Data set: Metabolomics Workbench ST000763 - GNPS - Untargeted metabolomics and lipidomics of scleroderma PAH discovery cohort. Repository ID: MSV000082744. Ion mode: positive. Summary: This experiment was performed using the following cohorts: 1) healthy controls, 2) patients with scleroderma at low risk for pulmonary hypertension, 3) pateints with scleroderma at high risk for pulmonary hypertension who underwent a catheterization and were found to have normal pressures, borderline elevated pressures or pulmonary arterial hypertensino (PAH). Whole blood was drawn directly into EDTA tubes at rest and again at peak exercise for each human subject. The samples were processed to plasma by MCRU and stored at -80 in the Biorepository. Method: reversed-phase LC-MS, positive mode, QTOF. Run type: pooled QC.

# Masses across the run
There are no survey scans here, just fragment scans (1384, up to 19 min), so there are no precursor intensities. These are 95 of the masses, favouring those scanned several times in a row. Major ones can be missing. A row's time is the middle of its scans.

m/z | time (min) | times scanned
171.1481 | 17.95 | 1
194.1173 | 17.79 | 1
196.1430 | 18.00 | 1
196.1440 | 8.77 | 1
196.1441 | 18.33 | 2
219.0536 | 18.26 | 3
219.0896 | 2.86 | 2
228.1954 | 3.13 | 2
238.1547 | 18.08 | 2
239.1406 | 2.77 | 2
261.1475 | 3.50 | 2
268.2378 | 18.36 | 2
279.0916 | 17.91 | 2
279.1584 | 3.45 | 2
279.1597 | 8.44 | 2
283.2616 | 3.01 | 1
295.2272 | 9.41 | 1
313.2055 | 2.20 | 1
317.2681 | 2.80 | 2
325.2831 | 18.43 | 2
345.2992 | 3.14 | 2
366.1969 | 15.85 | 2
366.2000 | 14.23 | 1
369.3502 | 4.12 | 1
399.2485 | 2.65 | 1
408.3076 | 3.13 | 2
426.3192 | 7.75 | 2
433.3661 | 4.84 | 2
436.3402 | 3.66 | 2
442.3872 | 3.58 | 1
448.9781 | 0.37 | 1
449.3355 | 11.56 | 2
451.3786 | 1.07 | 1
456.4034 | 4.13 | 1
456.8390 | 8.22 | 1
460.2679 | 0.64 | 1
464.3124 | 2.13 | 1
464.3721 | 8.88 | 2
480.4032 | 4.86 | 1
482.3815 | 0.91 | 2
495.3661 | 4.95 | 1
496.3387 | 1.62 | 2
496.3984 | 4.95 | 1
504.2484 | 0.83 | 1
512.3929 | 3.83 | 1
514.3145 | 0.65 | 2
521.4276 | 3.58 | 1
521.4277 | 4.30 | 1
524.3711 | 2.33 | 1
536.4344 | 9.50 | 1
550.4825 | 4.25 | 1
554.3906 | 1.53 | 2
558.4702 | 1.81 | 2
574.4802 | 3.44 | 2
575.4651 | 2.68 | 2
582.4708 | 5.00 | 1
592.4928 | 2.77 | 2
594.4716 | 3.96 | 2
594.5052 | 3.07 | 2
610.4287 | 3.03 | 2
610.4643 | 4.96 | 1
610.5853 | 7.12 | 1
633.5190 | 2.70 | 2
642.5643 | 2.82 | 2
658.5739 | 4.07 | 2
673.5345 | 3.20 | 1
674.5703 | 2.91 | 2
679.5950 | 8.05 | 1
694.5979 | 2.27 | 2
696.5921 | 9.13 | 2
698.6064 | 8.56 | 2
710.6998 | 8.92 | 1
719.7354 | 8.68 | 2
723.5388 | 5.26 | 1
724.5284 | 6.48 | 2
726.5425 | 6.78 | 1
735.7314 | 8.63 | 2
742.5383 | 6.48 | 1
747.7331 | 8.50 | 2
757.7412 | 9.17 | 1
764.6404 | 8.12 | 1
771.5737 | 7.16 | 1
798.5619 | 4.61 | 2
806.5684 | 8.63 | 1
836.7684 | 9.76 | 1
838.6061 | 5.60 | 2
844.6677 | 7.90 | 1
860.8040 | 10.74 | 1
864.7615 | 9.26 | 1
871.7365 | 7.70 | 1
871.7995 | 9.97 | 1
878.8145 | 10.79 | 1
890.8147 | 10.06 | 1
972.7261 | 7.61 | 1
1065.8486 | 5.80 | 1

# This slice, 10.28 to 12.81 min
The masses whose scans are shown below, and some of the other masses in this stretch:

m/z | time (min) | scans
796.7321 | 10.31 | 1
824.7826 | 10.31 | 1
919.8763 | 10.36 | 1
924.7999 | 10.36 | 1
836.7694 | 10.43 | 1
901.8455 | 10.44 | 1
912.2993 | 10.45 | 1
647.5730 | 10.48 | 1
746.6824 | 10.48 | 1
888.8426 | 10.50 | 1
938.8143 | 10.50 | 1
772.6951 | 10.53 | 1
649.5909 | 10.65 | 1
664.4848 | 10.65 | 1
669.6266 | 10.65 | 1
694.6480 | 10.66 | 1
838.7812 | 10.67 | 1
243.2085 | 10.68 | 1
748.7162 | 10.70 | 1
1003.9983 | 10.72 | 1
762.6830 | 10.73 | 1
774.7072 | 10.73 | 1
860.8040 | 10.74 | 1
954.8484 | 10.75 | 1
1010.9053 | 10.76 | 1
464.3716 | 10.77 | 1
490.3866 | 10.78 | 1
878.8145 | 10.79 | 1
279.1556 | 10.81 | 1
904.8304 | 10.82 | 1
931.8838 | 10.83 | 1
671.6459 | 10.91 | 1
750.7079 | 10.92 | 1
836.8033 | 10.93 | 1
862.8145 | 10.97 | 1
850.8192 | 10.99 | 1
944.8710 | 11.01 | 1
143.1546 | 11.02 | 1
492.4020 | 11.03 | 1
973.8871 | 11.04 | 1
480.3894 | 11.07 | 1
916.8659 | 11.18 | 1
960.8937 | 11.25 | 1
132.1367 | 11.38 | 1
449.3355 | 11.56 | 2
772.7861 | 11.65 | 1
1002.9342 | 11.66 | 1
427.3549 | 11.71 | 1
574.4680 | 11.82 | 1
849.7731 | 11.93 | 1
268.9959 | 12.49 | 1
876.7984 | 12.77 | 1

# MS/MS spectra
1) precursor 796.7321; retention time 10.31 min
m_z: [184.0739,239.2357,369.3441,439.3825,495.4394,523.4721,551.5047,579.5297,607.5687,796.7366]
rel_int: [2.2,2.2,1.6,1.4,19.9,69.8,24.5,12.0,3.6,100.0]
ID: Likely formula C49H94O6 ([M+NH4]+, ion C49H98NO6+).
Peak assignments: 495.4394 = C31H59O4+ | 523.4721 = C33H63O4+ | 551.5047 = C35H67O4+ | 607.5687 = C39H75O4+ | 796.7366 = precursor

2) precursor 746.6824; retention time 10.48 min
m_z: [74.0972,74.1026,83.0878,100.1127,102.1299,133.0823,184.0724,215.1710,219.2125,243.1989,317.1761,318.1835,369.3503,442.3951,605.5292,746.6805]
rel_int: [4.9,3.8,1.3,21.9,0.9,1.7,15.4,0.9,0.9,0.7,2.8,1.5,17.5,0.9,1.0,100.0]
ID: Level 4: C51H88NO2+.
Peak assignments: 74.0972 = C4H12N+ | 100.1127 = C6H14N+ | 219.2125 = C16H27+ | 369.3503 = C27H45+ | 605.5292 = C42H69O2+ | 746.6805 = precursor

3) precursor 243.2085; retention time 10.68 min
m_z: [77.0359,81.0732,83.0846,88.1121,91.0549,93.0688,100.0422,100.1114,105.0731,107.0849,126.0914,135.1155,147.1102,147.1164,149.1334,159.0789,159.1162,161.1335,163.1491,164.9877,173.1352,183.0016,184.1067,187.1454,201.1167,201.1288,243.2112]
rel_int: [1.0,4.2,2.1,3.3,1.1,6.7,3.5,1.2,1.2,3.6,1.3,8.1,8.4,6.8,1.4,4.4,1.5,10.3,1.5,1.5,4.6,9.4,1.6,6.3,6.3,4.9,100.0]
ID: Ion formula probably C18H27+. This scan alone may not settle the call.

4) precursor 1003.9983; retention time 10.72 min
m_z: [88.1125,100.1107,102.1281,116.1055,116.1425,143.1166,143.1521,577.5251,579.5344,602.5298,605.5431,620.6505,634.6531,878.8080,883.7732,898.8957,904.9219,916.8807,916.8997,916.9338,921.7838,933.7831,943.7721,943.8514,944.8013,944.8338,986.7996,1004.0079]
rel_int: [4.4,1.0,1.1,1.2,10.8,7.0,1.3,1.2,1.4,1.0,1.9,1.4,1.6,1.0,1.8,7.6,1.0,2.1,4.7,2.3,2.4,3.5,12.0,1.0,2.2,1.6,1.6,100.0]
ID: Low-mass fragments fit 116.1425 C7H18N+, 102.1281 C6H16N+, 88.1125 C5H14N+. No confident formula. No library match.

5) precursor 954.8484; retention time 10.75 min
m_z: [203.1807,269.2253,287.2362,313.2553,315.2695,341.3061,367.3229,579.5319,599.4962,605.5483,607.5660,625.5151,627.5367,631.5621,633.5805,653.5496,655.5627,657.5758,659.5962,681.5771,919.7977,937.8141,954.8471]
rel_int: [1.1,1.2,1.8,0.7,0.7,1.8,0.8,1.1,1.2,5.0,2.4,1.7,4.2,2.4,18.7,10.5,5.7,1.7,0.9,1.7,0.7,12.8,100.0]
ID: Ion formula C61H112NO6+; adduct and structure open.
Peak assignments: 203.1807 = C15H23+ | 269.2253 = C20H29+ | 287.2362 = C20H31O+ | 341.3061 = C21H41O3+ | 367.3229 = C23H43O3+ | 579.5319 = C37H71O4+ | 605.5483 = C39H73O4+ | 607.5660 = C39H75O4+ | 627.5367 = C41H71O4+ | 633.5805 = C41H77O4+ | 653.5496 = C43H73O4+ | 655.5627 = C43H75O4+ | 659.5962 = C43H79O4+ | 954.8471 = precursor

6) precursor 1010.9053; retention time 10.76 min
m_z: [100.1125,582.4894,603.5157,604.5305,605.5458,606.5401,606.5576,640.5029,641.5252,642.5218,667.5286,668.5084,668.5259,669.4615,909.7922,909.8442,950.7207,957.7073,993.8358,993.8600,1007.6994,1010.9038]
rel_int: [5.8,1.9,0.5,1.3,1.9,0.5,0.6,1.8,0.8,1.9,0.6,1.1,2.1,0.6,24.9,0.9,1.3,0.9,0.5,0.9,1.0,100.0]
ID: Ion formula probably C63H121NNaO6+. This ion alone may not settle the call.
Peak assignments: 100.1125 = C6H14N+ | 582.4894 = C36H65NNaO3+ | 605.5458 = C37H74NaO4+ | 909.7922 = C57H106NaO6+ | 1010.9038 = precursor

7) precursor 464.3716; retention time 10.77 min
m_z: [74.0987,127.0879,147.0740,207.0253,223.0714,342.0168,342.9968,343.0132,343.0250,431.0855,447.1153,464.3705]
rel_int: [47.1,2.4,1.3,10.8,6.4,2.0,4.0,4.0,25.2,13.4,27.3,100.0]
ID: Ion formula probably C28H50NO4+. This scan alone may not settle the call.

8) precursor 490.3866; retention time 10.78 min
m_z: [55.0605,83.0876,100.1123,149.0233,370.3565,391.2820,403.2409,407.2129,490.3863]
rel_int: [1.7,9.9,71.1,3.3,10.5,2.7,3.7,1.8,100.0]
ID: Likely formula C30H51NO4 ([M+H]+, ion C30H52NO4+). This scan alone may not settle the call.
Peak assignments: 100.1123 = C6H14N+ | 149.0233 = C8H5O3+ | 490.3863 = precursor

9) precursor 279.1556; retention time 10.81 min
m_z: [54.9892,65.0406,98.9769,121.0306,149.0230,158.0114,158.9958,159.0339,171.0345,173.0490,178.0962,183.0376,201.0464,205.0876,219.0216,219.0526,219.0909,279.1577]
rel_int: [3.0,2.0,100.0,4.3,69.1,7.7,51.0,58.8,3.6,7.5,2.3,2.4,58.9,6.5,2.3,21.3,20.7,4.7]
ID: Likely calcium adduct ion: CaC10H27N2O4+.

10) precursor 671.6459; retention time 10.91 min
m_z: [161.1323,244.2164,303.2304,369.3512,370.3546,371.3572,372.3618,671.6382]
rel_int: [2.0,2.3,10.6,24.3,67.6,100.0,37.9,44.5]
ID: Ion formula probably C44H83N2O2+. This ion alone may not settle the call.
Peak assignments: 303.2304 = C20H31O2+ | 369.3512 = C27H45+ | 371.3572 = C26H45N+• | 671.6382 = precursor

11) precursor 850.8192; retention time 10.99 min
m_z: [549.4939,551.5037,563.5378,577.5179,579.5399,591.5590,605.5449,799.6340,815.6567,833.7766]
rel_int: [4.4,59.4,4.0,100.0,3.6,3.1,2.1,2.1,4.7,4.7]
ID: Ion formula probably C54H108NO5+.

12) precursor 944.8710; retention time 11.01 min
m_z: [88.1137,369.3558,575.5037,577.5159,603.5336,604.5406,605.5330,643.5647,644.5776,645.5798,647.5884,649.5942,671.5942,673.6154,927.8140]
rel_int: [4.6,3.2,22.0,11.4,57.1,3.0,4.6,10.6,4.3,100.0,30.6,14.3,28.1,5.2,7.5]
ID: Ion formula probably C60H114NO6+.
Peak assignments: 575.5037 = C37H67O4+ | 577.5159 = C37H69O4+ | 603.5336 = C39H71O4+ | 643.5647 = C42H75O4+ | 645.5798 = C42H77O4+ | 647.5884 = C41H77NO4+• | 671.5942 = C44H79O4+ | 673.6154 = C44H81O4+

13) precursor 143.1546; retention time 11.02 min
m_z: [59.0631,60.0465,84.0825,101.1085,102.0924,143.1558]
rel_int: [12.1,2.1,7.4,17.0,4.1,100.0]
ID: Likely formula C8H18N2 ([M+H]+, ion C8H19N2+).

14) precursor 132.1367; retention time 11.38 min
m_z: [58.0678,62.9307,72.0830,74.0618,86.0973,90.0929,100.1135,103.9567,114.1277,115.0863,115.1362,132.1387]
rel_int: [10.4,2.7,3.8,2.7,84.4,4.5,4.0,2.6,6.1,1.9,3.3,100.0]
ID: Likely formula C7H17NO ([M+H]+, ion C7H18NO+).
Peak assignments: 86.0973 = C5H12N+ (C2H6O lost) | 114.1277 = C7H16N+ (H2O lost) | 132.1387 = precursor

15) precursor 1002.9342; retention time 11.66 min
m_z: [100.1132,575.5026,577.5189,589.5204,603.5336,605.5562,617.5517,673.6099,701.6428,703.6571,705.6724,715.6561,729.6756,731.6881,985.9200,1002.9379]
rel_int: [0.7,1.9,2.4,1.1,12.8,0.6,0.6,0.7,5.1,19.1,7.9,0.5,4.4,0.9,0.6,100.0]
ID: Ion formula probably C64H124NO6+.
Peak assignments: 575.5026 = C37H67O4+ | 577.5189 = C37H69O4+ | 589.5204 = C38H69O4+ | 603.5336 = C39H71O4+ | 701.6428 = C46H85O4+ | 703.6571 = C46H87O4+ | 705.6724 = C46H89O4+ | 729.6756 = C48H89O4+ | 731.6881 = C48H91O4+ | 1002.9379 = precursor

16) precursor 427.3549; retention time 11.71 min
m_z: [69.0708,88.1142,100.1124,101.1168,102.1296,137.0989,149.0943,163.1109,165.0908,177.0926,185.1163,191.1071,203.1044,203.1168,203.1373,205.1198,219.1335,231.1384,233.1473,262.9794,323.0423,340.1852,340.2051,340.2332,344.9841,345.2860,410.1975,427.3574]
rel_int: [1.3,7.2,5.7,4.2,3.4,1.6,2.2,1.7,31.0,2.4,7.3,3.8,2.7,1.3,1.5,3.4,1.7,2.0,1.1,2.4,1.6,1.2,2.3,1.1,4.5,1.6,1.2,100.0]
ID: Likely formula C29H46O2 ([M+H]+, ion C29H47O2+).

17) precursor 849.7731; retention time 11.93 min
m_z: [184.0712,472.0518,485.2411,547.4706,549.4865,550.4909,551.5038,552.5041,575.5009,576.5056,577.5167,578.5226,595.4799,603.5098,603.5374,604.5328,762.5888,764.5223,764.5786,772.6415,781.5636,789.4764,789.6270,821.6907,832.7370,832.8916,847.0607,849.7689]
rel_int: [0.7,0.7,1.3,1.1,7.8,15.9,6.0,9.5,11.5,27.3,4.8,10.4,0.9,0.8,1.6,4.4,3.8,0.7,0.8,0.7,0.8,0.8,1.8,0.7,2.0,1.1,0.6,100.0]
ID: Ion formula probably C53H102NO6+. The selected precursor is its M+1 isotope peak.

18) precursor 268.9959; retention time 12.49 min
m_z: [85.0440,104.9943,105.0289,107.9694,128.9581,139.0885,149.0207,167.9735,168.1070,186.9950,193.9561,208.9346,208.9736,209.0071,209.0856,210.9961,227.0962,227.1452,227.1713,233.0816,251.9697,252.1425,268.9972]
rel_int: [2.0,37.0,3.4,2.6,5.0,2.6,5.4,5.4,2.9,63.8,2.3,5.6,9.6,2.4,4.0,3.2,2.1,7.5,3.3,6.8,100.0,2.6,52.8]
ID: Losses from the precursor: NH3 to 251.9697. Candidate ion formulas, none certain: C8H8Cl2N4NaO+ 0.17. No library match.

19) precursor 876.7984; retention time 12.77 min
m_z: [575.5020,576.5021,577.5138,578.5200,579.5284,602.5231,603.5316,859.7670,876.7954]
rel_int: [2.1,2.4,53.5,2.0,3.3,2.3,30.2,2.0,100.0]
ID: Ion formula probably C55H106NO6+. The call may need more than this one scan.

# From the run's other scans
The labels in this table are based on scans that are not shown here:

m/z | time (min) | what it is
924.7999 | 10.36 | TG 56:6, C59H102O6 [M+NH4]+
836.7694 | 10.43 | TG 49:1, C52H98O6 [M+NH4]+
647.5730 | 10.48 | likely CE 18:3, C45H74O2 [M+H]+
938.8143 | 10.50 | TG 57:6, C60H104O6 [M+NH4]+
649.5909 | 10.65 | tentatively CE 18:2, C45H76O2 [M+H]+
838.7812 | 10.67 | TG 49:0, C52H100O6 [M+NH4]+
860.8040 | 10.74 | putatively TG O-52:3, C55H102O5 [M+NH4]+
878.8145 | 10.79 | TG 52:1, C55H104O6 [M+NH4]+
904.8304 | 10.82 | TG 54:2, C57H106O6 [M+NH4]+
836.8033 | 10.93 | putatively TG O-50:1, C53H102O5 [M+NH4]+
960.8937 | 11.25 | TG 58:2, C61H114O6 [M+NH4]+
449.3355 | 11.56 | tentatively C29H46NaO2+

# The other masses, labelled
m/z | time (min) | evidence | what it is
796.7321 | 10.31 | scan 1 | probably C49H94O6 [M+NH4]+
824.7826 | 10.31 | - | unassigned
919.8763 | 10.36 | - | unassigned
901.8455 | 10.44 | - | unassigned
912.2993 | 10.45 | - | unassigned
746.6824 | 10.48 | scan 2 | C51H88NO2+
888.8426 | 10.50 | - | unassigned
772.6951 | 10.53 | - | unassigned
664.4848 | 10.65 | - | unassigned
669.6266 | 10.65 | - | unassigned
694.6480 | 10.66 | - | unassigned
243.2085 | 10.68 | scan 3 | tentatively C18H27+
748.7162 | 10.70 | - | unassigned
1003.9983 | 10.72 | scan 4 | unassigned
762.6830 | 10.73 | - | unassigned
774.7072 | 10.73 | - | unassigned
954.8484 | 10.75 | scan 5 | C61H112NO6+
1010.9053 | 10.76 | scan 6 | tentatively C63H121NNaO6+
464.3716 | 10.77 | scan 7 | tentatively C28H50NO4+
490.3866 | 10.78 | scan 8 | probably C30H51NO4 [M+H]+
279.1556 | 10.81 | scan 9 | probably a calcium adduct ion
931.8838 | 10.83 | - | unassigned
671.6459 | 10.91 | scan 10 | tentatively C44H83N2O2+
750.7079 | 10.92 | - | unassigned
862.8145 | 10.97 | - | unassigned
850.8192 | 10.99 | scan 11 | tentatively C54H108NO5+
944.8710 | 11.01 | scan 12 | tentatively C60H114NO6+
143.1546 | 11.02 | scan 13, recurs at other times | probably C8H18N2 [M+H]+ (perhaps background, or a peak's tail)
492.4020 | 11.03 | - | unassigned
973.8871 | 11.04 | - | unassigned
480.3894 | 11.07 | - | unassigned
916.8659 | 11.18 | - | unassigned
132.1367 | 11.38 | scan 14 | probably C7H17NO [M+H]+
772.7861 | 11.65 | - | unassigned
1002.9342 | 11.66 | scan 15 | tentatively C64H124NO6+
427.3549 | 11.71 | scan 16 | probably C29H46O2 [M+H]+
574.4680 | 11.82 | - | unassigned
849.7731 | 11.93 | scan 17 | perhaps an isotope peak of C53H102NO6+
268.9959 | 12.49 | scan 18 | unassigned
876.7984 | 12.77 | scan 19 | tentatively C55H106NO6+